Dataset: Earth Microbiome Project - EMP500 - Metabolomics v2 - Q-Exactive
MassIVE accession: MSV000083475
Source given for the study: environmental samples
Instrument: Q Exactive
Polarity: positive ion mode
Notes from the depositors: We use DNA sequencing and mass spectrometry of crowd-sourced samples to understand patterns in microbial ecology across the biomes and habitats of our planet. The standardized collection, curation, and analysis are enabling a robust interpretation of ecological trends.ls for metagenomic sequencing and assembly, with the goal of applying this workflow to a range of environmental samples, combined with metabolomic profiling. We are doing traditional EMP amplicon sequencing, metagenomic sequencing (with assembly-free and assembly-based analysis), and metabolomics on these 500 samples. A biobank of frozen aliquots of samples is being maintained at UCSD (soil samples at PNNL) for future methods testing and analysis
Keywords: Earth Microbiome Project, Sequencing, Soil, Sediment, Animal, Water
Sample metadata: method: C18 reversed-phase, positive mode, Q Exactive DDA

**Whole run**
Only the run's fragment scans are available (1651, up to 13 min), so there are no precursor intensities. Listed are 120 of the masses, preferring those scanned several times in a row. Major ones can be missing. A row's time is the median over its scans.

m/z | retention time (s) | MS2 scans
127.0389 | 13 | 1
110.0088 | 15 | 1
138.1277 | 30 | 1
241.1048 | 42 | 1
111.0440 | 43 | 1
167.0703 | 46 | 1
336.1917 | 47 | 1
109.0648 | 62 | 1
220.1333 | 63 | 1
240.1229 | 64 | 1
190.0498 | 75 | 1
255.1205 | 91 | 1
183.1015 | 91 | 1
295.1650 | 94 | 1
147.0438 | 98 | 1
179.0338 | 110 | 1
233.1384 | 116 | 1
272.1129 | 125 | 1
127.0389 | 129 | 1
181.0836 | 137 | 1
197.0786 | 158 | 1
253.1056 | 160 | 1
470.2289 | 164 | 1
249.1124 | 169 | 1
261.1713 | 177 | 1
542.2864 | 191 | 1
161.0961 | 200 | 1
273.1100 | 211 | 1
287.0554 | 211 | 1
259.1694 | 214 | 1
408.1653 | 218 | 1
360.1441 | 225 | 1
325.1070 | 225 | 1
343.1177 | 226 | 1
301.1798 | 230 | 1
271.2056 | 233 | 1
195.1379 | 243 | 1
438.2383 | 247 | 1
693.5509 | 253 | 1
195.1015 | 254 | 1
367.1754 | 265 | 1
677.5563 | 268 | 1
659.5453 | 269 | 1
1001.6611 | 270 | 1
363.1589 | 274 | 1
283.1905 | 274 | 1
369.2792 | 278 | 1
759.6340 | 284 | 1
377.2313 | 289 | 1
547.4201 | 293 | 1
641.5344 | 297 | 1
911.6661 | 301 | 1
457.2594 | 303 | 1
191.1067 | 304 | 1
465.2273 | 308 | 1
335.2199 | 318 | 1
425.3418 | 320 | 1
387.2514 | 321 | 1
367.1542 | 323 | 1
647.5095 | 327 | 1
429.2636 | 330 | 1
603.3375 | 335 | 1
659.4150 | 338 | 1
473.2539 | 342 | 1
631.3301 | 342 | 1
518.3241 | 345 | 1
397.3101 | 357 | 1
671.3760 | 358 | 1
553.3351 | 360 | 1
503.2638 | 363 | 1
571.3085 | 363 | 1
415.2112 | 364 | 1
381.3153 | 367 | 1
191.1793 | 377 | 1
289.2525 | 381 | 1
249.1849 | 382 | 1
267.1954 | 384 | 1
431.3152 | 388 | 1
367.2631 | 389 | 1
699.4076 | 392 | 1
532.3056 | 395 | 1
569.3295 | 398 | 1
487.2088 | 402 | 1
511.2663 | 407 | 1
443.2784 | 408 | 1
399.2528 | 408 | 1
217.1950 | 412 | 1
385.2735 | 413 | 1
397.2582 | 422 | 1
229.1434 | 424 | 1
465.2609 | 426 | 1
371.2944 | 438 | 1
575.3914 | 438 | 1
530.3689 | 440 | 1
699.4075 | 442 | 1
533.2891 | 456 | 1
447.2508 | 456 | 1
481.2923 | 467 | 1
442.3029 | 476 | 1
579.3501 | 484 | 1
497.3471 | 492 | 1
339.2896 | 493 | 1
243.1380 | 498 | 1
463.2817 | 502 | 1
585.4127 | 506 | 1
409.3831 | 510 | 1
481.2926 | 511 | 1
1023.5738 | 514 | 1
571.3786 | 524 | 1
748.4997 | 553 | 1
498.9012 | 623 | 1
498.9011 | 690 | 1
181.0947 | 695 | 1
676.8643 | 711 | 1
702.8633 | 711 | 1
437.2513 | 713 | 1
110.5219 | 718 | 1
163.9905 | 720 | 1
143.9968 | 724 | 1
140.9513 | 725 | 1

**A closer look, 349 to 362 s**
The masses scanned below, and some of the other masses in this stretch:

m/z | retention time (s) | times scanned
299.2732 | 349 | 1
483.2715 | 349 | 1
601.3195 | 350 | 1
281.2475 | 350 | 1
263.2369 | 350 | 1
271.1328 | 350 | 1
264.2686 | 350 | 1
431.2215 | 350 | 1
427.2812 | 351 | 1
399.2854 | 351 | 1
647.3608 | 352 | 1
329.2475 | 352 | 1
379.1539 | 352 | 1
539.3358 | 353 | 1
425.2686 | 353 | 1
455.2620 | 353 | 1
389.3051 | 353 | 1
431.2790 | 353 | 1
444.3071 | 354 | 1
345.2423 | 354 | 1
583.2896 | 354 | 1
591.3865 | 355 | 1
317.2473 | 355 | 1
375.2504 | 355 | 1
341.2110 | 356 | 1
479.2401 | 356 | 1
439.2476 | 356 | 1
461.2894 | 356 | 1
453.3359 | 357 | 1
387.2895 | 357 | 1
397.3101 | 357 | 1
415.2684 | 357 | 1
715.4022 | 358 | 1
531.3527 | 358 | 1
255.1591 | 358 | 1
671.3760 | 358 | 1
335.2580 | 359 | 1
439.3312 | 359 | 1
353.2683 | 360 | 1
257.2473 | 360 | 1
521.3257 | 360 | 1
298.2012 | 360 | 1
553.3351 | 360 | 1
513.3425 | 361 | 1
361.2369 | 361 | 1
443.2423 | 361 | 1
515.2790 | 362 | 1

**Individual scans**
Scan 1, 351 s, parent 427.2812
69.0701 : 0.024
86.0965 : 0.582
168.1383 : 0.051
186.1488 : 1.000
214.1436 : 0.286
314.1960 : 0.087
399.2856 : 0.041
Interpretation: C22H39N2O6+; most likely C22H38N2O6 as [M+H]+. No structure assigned. Class: Peptidomimetics.
Chance of each structure for C22H38N2O6 [M+H]+: Angolide, CCC(C)C1N=C(O)C(C(C)C)OC(=O)C(C(C)CC)N=C(O)C(C(C)C)OC1=O 0.43; CC(C)C1OC(=O)C(C(C)C)N(C)C(=O)C(C(C)C)OC(=O)C(C(C)C)N(C)C1=O 0.16; other 0.41
Peak formulas, by exact mass: 399.2856 C21H39N2O5+ (CO lost); 314.1960 C16H28NO5+ (C6H11NO lost); 214.1436 C11H20NO3+; 186.1488 C10H20NO2+; 168.1383 C10H18NO+; 86.0965 C5H12N+

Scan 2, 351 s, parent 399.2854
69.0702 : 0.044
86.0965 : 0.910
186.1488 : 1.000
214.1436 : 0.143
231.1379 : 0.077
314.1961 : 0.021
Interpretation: Ion formula probably C21H39N2O5+.
Peak formulas, by exact mass: 214.1436 C11H20NO3+ (C10H19NO2 lost); 186.1488 C10H20NO2+; 86.0965 C5H12N+; 69.0702 C5H9+

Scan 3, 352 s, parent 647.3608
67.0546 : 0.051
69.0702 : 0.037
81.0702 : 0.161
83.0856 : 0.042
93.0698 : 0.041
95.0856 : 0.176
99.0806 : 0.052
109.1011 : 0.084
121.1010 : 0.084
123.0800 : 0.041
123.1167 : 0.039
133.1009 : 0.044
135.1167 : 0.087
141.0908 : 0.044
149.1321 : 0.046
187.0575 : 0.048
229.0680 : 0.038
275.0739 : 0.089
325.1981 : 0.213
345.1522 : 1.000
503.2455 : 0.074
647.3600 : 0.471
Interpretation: Fragments with one fitting formula: 109.1011 C8H13+, 99.0806 C6H11O+, 95.0856 C7H11+, 81.0702 C6H9+, 67.0546 C5H7+.

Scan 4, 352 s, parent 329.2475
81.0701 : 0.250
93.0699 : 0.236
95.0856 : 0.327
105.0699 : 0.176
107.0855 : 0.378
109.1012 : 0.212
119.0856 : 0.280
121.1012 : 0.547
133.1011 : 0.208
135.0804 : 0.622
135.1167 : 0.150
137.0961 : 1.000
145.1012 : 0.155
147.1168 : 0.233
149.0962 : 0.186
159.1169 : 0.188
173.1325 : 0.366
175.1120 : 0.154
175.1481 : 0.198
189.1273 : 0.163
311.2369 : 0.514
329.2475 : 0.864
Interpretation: The ion is C22H33O2+.
Chance of each structure for C22H32O2 [M+H]+: CC(=O)C1=C(C)CC2C3CCC4CC(O)CCC4(C)C3=CCC12C 0.05; CC(=O)C1=CCC2C3CC(C)=C4CC(O)CCC4(C)C3CCC12C 0.05; other 0.90
Peak formulas, by exact mass: 329.2475 C22H33O2+ (precursor); 311.2369 C22H31O+ (H2O lost); 189.1273 C13H17O+ (C9H16O lost); 175.1481 C13H19+ (C9H14O2 lost); 175.1120 C12H15O+ (C10H18O lost); 173.1325 C13H17+ (C9H16O2 lost); 149.0962 C10H13O+ (C12H20O lost); 147.1168 C11H15+ (C11H18O2 lost); 137.0961 C9H13O+ (C13H20O lost); 135.0804 C9H11O+ (C13H22O lost); 119.0856 C9H11+; 109.1012 C8H13+; 107.0855 C8H11+; 105.0699 C8H9+; 95.0856 C7H11+; 93.0699 C7H9+; 81.0701 C6H9+

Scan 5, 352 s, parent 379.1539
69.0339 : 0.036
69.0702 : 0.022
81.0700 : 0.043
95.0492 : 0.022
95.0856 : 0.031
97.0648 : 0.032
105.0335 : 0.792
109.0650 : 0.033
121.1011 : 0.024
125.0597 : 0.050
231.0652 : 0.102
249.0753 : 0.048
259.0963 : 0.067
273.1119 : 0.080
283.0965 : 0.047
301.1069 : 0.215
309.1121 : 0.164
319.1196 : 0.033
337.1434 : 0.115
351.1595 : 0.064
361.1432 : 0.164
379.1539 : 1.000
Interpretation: The ion is C23H23O5+.
Peak formulas, by exact mass: 379.1539 C23H23O5+ (precursor); 361.1432 C23H21O4+ (H2O lost); 351.1595 C22H23O4+ (CO lost); 337.1434 C21H21O4+ (C2H2O lost); 309.1121 C19H17O4+ (C4H6O lost); 301.1069 C17H17O5+ (C6H6 lost); 283.0965 C17H15O4+ (C6H8O lost); 273.1119 C16H17O4+ (C7H6O lost); 259.0963 C15H15O4+ (C8H8O lost); 249.0753 C13H13O5+ (C10H10 lost); 231.0652 C13H11O4+ (C10H12O lost); 125.0597 C7H9O2+; 109.0650 C7H9O+; 105.0335 C7H5O+; 97.0648 C6H9O+; 81.0700 C6H9+; 69.0339 C4H5O+

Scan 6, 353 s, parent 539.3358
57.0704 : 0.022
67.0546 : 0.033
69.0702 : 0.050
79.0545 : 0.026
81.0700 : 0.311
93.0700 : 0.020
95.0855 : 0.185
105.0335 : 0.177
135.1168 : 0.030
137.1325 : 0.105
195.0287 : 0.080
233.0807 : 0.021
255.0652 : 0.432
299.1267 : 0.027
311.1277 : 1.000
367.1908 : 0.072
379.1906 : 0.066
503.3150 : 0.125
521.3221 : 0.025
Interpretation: Losses from the precursor: 2 H2O to 503.3150. Ranked ion formulas (unconfirmed): C33H47O6+, score 0.72; C25H51N2O8S+, score 0.25. If C33H47O6+: peaks explained: 503.3150 C33H43O4+, 379.1906 C24H27O4+, 367.1908 C23H27O4+, 311.1277 C19H19O4+, 255.0652 C15H11O4+, 195.0287 C9H7O5+, 137.1325 C10H17+, 105.0335 C7H5O+, 95.0855 C7H11+, 81.0700 C6H9+, 69.0702 C5H9+.

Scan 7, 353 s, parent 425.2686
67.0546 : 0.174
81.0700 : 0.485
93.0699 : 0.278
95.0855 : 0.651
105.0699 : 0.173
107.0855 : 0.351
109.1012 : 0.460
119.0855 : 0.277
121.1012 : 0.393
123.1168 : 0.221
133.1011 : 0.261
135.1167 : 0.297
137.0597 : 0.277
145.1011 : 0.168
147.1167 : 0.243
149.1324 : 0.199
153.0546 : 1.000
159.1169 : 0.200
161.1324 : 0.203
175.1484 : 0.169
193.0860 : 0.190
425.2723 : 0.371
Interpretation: The ion is C27H37O4+. Class: Prenol lipids.
Peak formulas, by exact mass: 425.2723 C27H37O4+ (precursor); 193.0860 C11H13O3+; 175.1484 C13H19+; 161.1324 C12H17+; 153.0546 C8H9O3+; 149.1324 C11H17+; 147.1167 C11H15+; 137.0597 C8H9O2+; 123.1168 C9H15+; 119.0855 C9H11+; 109.1012 C8H13+; 107.0855 C8H11+; 105.0699 C8H9+; 95.0855 C7H11+; 93.0699 C7H9+; 81.0700 C6H9+; 67.0546 C5H7+

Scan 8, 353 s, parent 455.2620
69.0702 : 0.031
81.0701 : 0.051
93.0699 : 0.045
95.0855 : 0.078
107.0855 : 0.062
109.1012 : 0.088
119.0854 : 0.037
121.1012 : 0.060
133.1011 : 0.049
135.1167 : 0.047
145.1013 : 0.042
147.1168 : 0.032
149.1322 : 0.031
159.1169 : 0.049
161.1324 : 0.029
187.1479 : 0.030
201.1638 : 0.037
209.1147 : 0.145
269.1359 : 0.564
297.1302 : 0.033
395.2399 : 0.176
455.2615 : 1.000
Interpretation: Losses from the precursor: C2H4O2 to 395.2399. Fragments with one fitting formula: 161.1324 C12H17+, 149.1322 C11H17+, 147.1168 C11H15+, 119.0854 C9H11+, 109.1012 C8H13+, 107.0855 C8H11+, 95.0855 C7H11+, 93.0699 C7H9+, 81.0701 C6H9+, 69.0702 C5H9+. Ranked ion formulas (unconfirmed): C22H40NaO8+, score 0.17.

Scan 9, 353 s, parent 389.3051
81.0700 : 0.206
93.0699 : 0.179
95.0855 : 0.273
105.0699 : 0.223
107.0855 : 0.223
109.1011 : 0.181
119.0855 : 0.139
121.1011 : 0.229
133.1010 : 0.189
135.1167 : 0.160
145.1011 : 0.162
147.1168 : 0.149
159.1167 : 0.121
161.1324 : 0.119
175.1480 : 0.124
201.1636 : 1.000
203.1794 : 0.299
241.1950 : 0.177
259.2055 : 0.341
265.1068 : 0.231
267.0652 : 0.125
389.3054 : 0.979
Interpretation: The ion is C25H41O3+.
Peak formulas, by exact mass: 389.3054 C25H41O3+ (precursor); 259.2055 C18H27O+ (C7H14O2 lost); 241.1950 C18H25+ (C7H16O3 lost); 203.1794 C15H23+ (C10H18O3 lost); 201.1636 C15H21+ (C10H20O3 lost); 175.1480 C13H19+; 161.1324 C12H17+; 147.1168 C11H15+; 119.0855 C9H11+; 109.1011 C8H13+; 107.0855 C8H11+; 105.0699 C8H9+; 95.0855 C7H11+; 93.0699 C7H9+; 81.0700 C6H9+

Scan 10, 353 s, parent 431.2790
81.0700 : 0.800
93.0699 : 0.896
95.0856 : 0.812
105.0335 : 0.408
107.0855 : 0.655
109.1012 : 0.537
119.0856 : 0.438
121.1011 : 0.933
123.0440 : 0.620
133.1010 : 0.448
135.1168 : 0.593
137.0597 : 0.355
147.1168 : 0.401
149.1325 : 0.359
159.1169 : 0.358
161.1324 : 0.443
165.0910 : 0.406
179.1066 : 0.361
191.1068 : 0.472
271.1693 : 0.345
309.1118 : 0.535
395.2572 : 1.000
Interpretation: The ion is C26H39O5+.
Peak formulas, by exact mass: 395.2572 C26H35O3+ (2 H2O lost); 271.1693 C18H23O2+ (C8H16O3 lost); 191.1068 C12H15O2+; 179.1066 C11H15O2+; 165.0910 C10H13O2+; 161.1324 C12H17+; 149.1325 C11H17+; 147.1168 C11H15+; 137.0597 C8H9O2+; 123.0440 C7H7O2+; 119.0856 C9H11+; 109.1012 C8H13+; 107.0855 C8H11+; 105.0335 C7H5O+; 95.0856 C7H11+; 93.0699 C7H9+; 81.0700 C6H9+

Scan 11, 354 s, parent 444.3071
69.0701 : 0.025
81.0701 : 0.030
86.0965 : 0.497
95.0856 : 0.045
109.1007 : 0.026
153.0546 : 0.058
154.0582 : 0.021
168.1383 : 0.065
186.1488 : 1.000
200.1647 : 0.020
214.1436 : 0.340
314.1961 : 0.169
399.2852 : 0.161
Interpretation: Appears at about the same time as scan 1, and together they fit one molecule, C22H38N2O6, as [M+H]+ there and [M+NH4]+ here. That would make the ion C22H42N3O6+.
Chance of each structure for C22H38N2O6 [M+NH4]+: Angolide, CCC(C)C1N=C(O)C(C(C)C)OC(=O)C(C(C)CC)N=C(O)C(C(C)C)OC1=O 0.34; CC(C)C1OC(=O)C(C(C)C)N(C)C(=O)C(C(C)C)OC(=O)C(C(C)C)N(C)C1=O 0.12; other 0.54
Peak formulas, by exact mass: 399.2852 C21H39N2O5+ (CH3NO lost); 314.1961 C16H28NO5+ (C6H14N2O lost); 214.1436 C11H20NO3+; 186.1488 C10H20NO2+; 168.1383 C10H18NO+; 153.0546 C8H9O3+; 95.0856 C7H11+; 86.0965 C5H12N+

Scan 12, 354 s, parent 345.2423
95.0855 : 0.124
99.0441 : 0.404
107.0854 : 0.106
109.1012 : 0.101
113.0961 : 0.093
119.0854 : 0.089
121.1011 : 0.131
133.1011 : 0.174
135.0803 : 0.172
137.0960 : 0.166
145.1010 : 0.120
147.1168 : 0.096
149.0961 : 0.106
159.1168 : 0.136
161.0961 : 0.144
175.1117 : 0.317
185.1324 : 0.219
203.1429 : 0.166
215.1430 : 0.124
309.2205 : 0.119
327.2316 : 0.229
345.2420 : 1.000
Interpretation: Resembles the [M+H-H2O]+ spectrum of FA 20:5;O (m/z 301.2162); the precursor differs by +C2H4O. Ion formula C22H33O3+. The formula is firmer than the structure.
Peak formulas, by exact mass: 345.2420 C22H33O3+ (precursor); 327.2316 C22H31O2+ (H2O lost); 309.2205 C22H29O+ (2 H2O lost); 215.1430 C15H19O+ (C7H14O2 lost); 203.1429 C14H19O+ (C8H14O2 lost); 185.1324 C14H17+ (C8H16O3 lost); 175.1117 C12H15O+ (C10H18O2 lost); 161.0961 C11H13O+ (C11H20O2 lost); 149.0961 C10H13O+ (C12H20O2 lost); 147.1168 C11H15+ (C11H18O3 lost); 137.0960 C9H13O+; 135.0803 C9H11O+; 119.0854 C9H11+; 113.0961 C7H13O+; 109.1012 C8H13+; 107.0854 C8H11+; 95.0855 C7H11+

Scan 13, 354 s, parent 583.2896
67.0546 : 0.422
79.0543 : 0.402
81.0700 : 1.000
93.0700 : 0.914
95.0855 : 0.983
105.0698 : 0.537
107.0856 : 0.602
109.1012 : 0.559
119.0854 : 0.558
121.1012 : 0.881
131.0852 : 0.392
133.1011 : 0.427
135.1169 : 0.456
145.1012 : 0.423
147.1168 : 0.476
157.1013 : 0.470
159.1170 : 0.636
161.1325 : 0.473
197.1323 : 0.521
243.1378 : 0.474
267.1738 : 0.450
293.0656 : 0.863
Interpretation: Ion formula probably C33H43O9+.
Peak formulas, by exact mass: 293.0656 C14H13O7+; 267.1738 C19H23O+; 243.1378 C16H19O2+; 197.1323 C15H17+; 161.1325 C12H17+; 157.1013 C12H13+; 147.1168 C11H15+; 131.0852 C10H11+; 119.0854 C9H11+; 109.1012 C8H13+; 107.0856 C8H11+; 105.0698 C8H9+; 95.0855 C7H11+; 93.0700 C7H9+; 81.0700 C6H9+; 79.0543 C6H7+; 67.0546 C5H7+

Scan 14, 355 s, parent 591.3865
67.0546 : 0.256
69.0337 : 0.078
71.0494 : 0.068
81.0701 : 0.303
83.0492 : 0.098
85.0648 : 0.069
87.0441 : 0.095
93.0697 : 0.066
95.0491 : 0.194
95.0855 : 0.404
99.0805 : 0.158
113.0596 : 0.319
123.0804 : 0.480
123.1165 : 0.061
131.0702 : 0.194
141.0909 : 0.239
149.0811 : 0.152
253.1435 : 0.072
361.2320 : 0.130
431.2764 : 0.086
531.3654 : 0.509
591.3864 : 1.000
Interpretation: Ion formula probably C32H56NaO8+.
Peak formulas, by exact mass: 591.3864 C32H56NaO8+ (precursor); 531.3654 C30H52NaO6+ (C2H4O2 lost); 431.2764 C24H40NaO5+ (C8H16O3 lost); 253.1435 C14H21O4+; 149.0811 C6H13O4+; 141.0909 C8H13O2+; 131.0702 C6H11O3+; 123.1165 C9H15+; 123.0804 C8H11O+; 113.0596 C6H9O2+; 99.0805 C6H11O+; 95.0855 C7H11+; 95.0491 C6H7O+; 93.0697 C7H9+; 87.0441 C4H7O2+; 85.0648 C5H9O+; 83.0492 C5H7O+; 81.0701 C6H9+; 71.0494 C4H7O+; 69.0337 C4H5O+; 67.0546 C5H7+

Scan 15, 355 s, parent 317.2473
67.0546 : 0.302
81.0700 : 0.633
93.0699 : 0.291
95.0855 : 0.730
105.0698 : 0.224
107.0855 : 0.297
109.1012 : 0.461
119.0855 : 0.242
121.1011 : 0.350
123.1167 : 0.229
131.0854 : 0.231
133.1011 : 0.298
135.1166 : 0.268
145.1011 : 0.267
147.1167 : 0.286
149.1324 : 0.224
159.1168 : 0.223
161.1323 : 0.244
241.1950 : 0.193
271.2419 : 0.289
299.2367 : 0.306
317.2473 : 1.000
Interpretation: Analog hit: FA 20:3 | [M+H-H2O]+ | delta +27.9949 | +CO. That gives C21H33O2+. Treat the relationship as a lead only.
Peak formulas, by exact mass: 317.2473 C21H33O2+ (precursor); 299.2367 C21H31O+ (H2O lost); 271.2419 C20H31+ (CH2O2 lost); 161.1323 C12H17+ (C9H16O2 lost); 149.1324 C11H17+ (C10H16O2 lost); 147.1167 C11H15+ (C10H18O2 lost); 131.0854 C10H11+ (C11H22O2 lost); 123.1167 C9H15+ (C12H18O2 lost); 119.0855 C9H11+ (C12H22O2 lost); 109.1012 C8H13+; 107.0855 C8H11+; 105.0698 C8H9+; 95.0855 C7H11+; 93.0699 C7H9+; 81.0700 C6H9+; 67.0546 C5H7+

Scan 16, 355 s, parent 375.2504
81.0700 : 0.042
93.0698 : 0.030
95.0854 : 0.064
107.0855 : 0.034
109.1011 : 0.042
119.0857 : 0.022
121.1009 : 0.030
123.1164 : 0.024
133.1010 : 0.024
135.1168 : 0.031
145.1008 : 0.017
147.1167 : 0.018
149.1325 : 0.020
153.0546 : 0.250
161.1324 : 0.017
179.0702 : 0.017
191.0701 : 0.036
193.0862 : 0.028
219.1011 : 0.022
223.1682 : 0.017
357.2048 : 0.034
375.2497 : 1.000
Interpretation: Fragments with one fitting formula: 161.1324 C12H17+, 153.0546 C8H9O3+, 149.1325 C11H17+, 147.1167 C11H15+, 123.1164 C9H15+, 119.0857 C9H11+, 109.1011 C8H13+, 107.0855 C8H11+, 95.0854 C7H11+, 93.0698 C7H9+, 81.0700 C6H9+. Ranked ion formulas (unconfirmed): C21H36NaO4+, score 0.12.

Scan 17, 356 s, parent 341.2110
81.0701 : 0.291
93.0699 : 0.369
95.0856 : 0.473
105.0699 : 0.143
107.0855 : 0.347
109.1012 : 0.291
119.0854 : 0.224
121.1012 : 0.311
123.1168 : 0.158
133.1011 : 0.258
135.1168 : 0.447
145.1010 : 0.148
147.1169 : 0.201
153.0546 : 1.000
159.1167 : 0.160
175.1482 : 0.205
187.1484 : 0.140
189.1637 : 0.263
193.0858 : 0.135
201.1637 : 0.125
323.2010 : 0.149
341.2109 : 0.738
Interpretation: The ion is C22H29O3+.
Peak formulas, by exact mass: 341.2109 C22H29O3+ (precursor); 323.2010 C22H27O2+ (H2O lost); 201.1637 C15H21+ (C7H8O3 lost); 193.0858 C11H13O3+ (C11H16 lost); 189.1637 C14H21+ (C8H8O3 lost); 187.1484 C14H19+ (C8H10O3 lost); 175.1482 C13H19+ (C9H10O3 lost); 153.0546 C8H9O3+ (C14H20 lost); 147.1169 C11H15+ (C11H14O3 lost); 123.1168 C9H15+; 119.0854 C9H11+; 109.1012 C8H13+; 107.0855 C8H11+; 105.0699 C8H9+; 95.0856 C7H11+; 93.0699 C7H9+; 81.0701 C6H9+

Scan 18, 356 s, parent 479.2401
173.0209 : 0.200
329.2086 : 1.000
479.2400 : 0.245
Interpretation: Ion formula probably C27H36NaO6+.
Peak formulas, by exact mass: 479.2400 C27H36NaO6+ (precursor); 329.2086 C19H30NaO3+ (C8H6O3 lost); 173.0209 C8H6NaO3+

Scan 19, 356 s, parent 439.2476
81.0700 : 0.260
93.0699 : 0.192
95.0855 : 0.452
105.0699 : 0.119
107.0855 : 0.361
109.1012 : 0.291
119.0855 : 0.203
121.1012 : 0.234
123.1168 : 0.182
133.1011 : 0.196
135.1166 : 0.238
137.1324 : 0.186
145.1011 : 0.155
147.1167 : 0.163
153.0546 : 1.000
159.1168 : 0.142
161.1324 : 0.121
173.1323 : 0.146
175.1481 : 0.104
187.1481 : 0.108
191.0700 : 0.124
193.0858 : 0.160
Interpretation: The ion is C27H35O5+.
Peak formulas, by exact mass: 193.0858 C11H13O3+; 191.0700 C11H11O3+; 187.1481 C14H19+; 175.1481 C13H19+; 173.1323 C13H17+; 161.1324 C12H17+; 153.0546 C8H9O3+; 147.1167 C11H15+; 137.1324 C10H17+; 123.1168 C9H15+; 119.0855 C9H11+; 109.1012 C8H13+; 107.0855 C8H11+; 105.0699 C8H9+; 95.0855 C7H11+; 93.0699 C7H9+; 81.0700 C6H9+

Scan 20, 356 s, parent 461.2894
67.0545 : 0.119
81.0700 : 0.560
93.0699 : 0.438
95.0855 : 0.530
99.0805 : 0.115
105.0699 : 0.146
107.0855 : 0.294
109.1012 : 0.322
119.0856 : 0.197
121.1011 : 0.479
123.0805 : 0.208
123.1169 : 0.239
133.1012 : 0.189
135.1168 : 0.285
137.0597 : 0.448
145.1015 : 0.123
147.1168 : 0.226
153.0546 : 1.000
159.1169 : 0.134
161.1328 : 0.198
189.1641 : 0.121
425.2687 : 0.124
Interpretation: Ion formula probably C27H41O6+.
Peak formulas, by exact mass: 425.2687 C27H37O4+ (2 H2O lost); 189.1641 C14H21+; 161.1328 C12H17+; 153.0546 C8H9O3+; 147.1168 C11H15+; 137.0597 C8H9O2+; 123.1169 C9H15+; 123.0805 C8H11O+; 119.0856 C9H11+; 109.1012 C8H13+; 107.0855 C8H11+; 105.0699 C8H9+; 99.0805 C6H11O+; 95.0855 C7H11+; 93.0699 C7H9+; 81.0700 C6H9+; 67.0545 C5H7+

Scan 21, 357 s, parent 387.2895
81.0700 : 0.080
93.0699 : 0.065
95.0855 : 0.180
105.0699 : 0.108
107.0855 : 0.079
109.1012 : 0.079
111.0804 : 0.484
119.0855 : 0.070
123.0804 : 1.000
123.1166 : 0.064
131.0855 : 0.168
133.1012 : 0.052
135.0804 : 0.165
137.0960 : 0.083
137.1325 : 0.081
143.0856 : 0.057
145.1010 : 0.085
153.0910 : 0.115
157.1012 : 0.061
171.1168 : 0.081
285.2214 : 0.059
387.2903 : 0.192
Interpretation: C25H39O3+; most likely C25H38O3 as [M+H]+. No structure assigned.
Peak formulas, by exact mass: 387.2903 C25H39O3+ (precursor); 285.2214 C20H29O+ (C5H10O2 lost); 171.1168 C13H15+; 157.1012 C12H13+; 153.0910 C9H13O2+; 143.0856 C11H11+; 137.1325 C10H17+; 137.0960 C9H13O+; 135.0804 C9H11O+; 131.0855 C10H11+; 123.1166 C9H15+; 123.0804 C8H11O+; 119.0855 C9H11+; 111.0804 C7H11O+; 109.1012 C8H13+; 107.0855 C8H11+; 105.0699 C8H9+; 95.0855 C7H11+; 93.0699 C7H9+; 81.0700 C6H9+

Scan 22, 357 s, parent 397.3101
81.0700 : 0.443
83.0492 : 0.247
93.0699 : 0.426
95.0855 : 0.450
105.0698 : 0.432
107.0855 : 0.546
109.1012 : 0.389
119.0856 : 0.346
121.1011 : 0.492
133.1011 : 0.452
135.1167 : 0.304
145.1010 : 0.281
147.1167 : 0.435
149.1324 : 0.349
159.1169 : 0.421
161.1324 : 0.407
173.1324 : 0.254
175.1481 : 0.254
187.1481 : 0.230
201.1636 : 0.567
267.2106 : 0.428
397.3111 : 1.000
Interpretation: The ion is C27H41O2+.
Peak formulas, by exact mass: 397.3111 C27H41O2+ (precursor); 267.2106 C20H27+ (C7H14O2 lost); 201.1636 C15H21+ (C12H20O2 lost); 187.1481 C14H19+; 175.1481 C13H19+; 173.1324 C13H17+; 161.1324 C12H17+; 149.1324 C11H17+; 147.1167 C11H15+; 119.0856 C9H11+; 109.1012 C8H13+; 107.0855 C8H11+; 105.0698 C8H9+; 95.0855 C7H11+; 93.0699 C7H9+; 83.0492 C5H7O+; 81.0700 C6H9+

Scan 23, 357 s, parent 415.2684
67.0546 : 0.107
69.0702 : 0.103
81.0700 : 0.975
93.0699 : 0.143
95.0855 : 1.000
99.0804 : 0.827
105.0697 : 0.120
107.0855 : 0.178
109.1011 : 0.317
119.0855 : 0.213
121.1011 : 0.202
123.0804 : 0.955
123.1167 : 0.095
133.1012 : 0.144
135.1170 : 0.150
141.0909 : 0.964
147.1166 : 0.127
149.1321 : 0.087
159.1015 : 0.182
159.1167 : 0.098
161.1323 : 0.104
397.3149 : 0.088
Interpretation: C22H39O7+; most likely C22H38O7 as [M+H]+. No structure assigned. A better scan would help confirm this.
Chance of each structure for C22H38O7 [M+H]+: CCCCCC1CC(O)CC(=O)OC(CCCCC)CC(OC(C)=O)CC(=O)O1 (in silico) 0.13; other 0.87
Peak formulas, by exact mass: 161.1323 C12H17+; 159.1015 C8H15O3+; 149.1321 C11H17+; 147.1166 C11H15+; 141.0909 C8H13O2+; 123.1167 C9H15+; 123.0804 C8H11O+; 119.0855 C9H11+; 109.1011 C8H13+; 107.0855 C8H11+; 105.0697 C8H9+; 99.0804 C6H11O+; 95.0855 C7H11+; 93.0699 C7H9+; 81.0700 C6H9+; 69.0702 C5H9+; 67.0546 C5H7+

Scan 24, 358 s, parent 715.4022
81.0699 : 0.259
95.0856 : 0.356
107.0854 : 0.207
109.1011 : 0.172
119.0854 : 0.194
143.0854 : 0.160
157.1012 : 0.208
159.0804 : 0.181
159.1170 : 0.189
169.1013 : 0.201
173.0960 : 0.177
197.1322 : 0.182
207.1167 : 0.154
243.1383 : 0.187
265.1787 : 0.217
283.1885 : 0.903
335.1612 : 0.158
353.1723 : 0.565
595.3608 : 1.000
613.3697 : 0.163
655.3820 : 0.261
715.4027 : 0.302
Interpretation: Ion formula probably C38H60NaO11+.
Peak formulas, by exact mass: 715.4027 C38H60NaO11+ (precursor); 655.3820 C36H56NaO9+ (C2H4O2 lost); 613.3697 C34H54NaO8+ (C4H6O3 lost); 595.3608 C34H52NaO7+ (C4H8O4 lost); 353.1723 C20H26NaO4+; 335.1612 C20H24NaO3+; 283.1885 C14H28NaO4+; 243.1383 C16H19O2+; 207.1167 C16H15+; 197.1322 C15H17+; 173.0960 C12H13O+; 169.1013 C13H13+; 159.0804 C11H11O+; 157.1012 C12H13+; 143.0854 C11H11+; 119.0854 C9H11+; 109.1011 C8H13+; 107.0854 C8H11+; 95.0856 C7H11+; 81.0699 C6H9+

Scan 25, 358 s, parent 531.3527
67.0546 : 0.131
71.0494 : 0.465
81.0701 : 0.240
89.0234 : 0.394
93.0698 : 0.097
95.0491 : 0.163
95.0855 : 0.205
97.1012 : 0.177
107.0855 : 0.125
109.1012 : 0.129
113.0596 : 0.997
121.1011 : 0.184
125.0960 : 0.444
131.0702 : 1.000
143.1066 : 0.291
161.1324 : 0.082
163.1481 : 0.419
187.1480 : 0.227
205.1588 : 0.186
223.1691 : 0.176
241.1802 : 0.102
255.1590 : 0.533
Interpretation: C28H51O9+; most likely C28H50O9 as [M+H]+. No structure assigned.
Peak formulas, by exact mass: 255.1590 C14H23O4+; 241.1802 C14H25O3+; 223.1691 C14H23O2+; 205.1588 C14H21O+; 187.1480 C14H19+; 163.1481 C12H19+; 161.1324 C12H17+; 143.1066 C8H15O2+; 131.0702 C6H11O3+; 125.0960 C8H13O+; 113.0596 C6H9O2+; 109.1012 C8H13+; 107.0855 C8H11+; 97.1012 C7H13+; 95.0855 C7H11+; 95.0491 C6H7O+; 93.0698 C7H9+; 89.0234 C3H5O3+; 81.0701 C6H9+; 71.0494 C4H7O+; 67.0546 C5H7+

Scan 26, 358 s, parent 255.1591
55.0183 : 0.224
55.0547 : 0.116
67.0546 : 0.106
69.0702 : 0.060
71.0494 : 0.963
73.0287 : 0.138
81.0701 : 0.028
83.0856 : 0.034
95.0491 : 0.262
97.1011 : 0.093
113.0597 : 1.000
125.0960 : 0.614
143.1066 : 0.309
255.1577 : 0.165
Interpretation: The ion is C14H23O4+.
Peak formulas, by exact mass: 255.1577 C14H23O4+ (precursor); 143.1066 C8H15O2+ (C6H8O2 lost); 125.0960 C8H13O+ (C6H10O3 lost); 113.0597 C6H9O2+ (C8H14O2 lost); 97.1011 C7H13+ (C7H10O4 lost); 95.0491 C6H7O+ (C8H16O3 lost); 73.0287 C3H5O2+ (C11H18O2 lost); 71.0494 C4H7O+ (C10H16O3 lost); 69.0702 C5H9+ (C9H14O4 lost); 67.0546 C5H7+ (C9H16O4 lost); 55.0547 C4H7+; 55.0183 C3H3O+

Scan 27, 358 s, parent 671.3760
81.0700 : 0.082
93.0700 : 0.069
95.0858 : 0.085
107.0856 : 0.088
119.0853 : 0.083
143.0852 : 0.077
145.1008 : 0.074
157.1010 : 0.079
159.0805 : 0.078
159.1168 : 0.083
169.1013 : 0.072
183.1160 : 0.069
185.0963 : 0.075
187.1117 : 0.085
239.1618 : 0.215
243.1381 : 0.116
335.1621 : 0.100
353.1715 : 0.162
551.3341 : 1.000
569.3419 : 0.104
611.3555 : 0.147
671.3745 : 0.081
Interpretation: Ion formula probably C36H56NaO10+.
Peak formulas, by exact mass: 671.3745 C36H56NaO10+ (precursor); 611.3555 C34H52NaO8+ (C2H4O2 lost); 551.3341 C32H48NaO6+ (C4H8O4 lost); 353.1715 C20H26NaO4+; 335.1621 C20H24NaO3+; 243.1381 C16H19O2+; 239.1618 C12H24NaO3+; 187.1117 C13H15O+; 185.0963 C13H13O+; 183.1160 C14H15+; 169.1013 C13H13+; 159.0805 C11H11O+; 157.1010 C12H13+; 143.0852 C11H11+; 119.0853 C9H11+; 107.0856 C8H11+; 95.0858 C7H11+; 93.0700 C7H9+; 81.0700 C6H9+

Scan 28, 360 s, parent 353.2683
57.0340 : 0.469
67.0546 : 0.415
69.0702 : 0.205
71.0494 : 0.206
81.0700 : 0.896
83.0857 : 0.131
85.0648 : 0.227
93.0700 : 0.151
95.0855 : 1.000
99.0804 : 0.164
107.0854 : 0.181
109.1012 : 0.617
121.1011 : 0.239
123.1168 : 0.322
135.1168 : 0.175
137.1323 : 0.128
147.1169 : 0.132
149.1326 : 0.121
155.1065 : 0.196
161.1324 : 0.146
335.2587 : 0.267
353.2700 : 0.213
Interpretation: Tentatively the lipid MG 18:3 (C21H36O4, [M+H]+).
Peak formulas, by exact mass: 353.2700 C21H37O4+ (precursor); 335.2587 C21H35O3+ (H2O lost); 161.1324 C12H17+ (C9H20O4 lost); 155.1065 C9H15O2+ (C12H22O2 lost); 149.1326 C11H17+; 147.1169 C11H15+; 137.1323 C10H17+; 123.1168 C9H15+; 109.1012 C8H13+; 107.0854 C8H11+; 99.0804 C6H11O+; 95.0855 C7H11+; 93.0700 C7H9+; 85.0648 C5H9O+; 83.0857 C6H11+; 81.0700 C6H9+; 71.0494 C4H7O+; 69.0702 C5H9+; 67.0546 C5H7+; 57.0340 C3H5O+

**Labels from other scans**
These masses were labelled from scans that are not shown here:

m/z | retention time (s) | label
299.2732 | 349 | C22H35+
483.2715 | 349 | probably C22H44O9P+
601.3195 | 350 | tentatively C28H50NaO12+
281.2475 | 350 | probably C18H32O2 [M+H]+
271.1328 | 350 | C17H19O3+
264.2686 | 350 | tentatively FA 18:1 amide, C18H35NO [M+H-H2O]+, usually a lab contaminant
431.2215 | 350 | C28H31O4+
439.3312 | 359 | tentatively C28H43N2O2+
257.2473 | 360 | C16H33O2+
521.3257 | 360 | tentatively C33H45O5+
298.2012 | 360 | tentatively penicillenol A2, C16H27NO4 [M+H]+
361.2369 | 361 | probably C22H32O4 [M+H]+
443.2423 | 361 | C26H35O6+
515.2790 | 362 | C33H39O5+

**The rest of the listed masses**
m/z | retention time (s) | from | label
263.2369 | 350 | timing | probably [M+H-H2O]+ of the molecule that gives 281.2475 (C18H32O2)
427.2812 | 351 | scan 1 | probably C22H38N2O6 [M+H]+
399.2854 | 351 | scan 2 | tentatively C21H39N2O5+
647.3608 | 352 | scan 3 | not assigned
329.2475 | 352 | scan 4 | C22H33O2+
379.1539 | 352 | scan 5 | C23H23O5+
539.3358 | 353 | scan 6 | not assigned
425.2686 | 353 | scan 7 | C27H37O4+
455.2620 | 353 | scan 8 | not assigned
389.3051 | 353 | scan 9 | C25H41O3+
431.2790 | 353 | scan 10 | C26H39O5+
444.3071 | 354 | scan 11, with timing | probably [M+NH4]+ of the molecule that gives 427.2812 (C22H38N2O6)
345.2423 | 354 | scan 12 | C22H33O3+
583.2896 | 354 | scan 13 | tentatively C33H43O9+
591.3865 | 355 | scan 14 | tentatively C32H56NaO8+
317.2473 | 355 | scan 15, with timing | probably [M+H-2H2O]+ of the molecule that gives 353.2683 (tentatively MG 18:3)
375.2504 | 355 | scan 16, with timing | probably [M+Na]+ of the molecule that gives 353.2683 (tentatively MG 18:3)
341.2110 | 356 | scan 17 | C22H29O3+
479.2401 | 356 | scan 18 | tentatively C27H36NaO6+
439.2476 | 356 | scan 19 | C27H35O5+
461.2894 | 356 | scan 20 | tentatively C27H41O6+
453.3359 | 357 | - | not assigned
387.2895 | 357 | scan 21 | probably C25H38O3 [M+H]+
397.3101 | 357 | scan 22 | C27H41O2+
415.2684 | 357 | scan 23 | probably C22H38O7 [M+H]+
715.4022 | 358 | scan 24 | tentatively C38H60NaO11+
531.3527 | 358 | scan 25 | probably C28H50O9 [M+H]+
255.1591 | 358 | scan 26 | C14H23O4+
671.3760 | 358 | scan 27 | tentatively C36H56NaO10+
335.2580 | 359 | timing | probably [M+H-H2O]+ of the molecule that gives 353.2683 (tentatively MG 18:3)
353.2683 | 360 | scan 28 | tentatively MG 18:3, C21H36O4 [M+H]+
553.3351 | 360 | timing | probably [M+Na]+ of the molecule that gives 531.3527 (C28H50O9)
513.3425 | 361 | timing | probably [M+H-H2O]+ of the molecule that gives 531.3527 (C28H50O9)

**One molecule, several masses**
- At 350 s, 2 masses probably come from one molecule, C18H32O2: 281.2475 [M+H]+ and 263.2369 [M+H-H2O]+.
- At 351 s, 2 masses probably come from one molecule, C22H38N2O6: 427.2812 [M+H]+ and 444.3071 [M+NH4]+.
- At 358 s, 3 masses probably come from one molecule, C28H50O9: 531.3527 [M+H]+, 553.3351 [M+Na]+ and 513.3425 [M+H-H2O]+.
- At 360 s, 4 masses probably come from one molecule, tentatively MG 18:3 (C21H36O4): 353.2683 [M+H]+, 375.2504 [M+Na]+, 335.2580 [M+H-H2O]+ and 317.2473 [M+H-2H2O]+.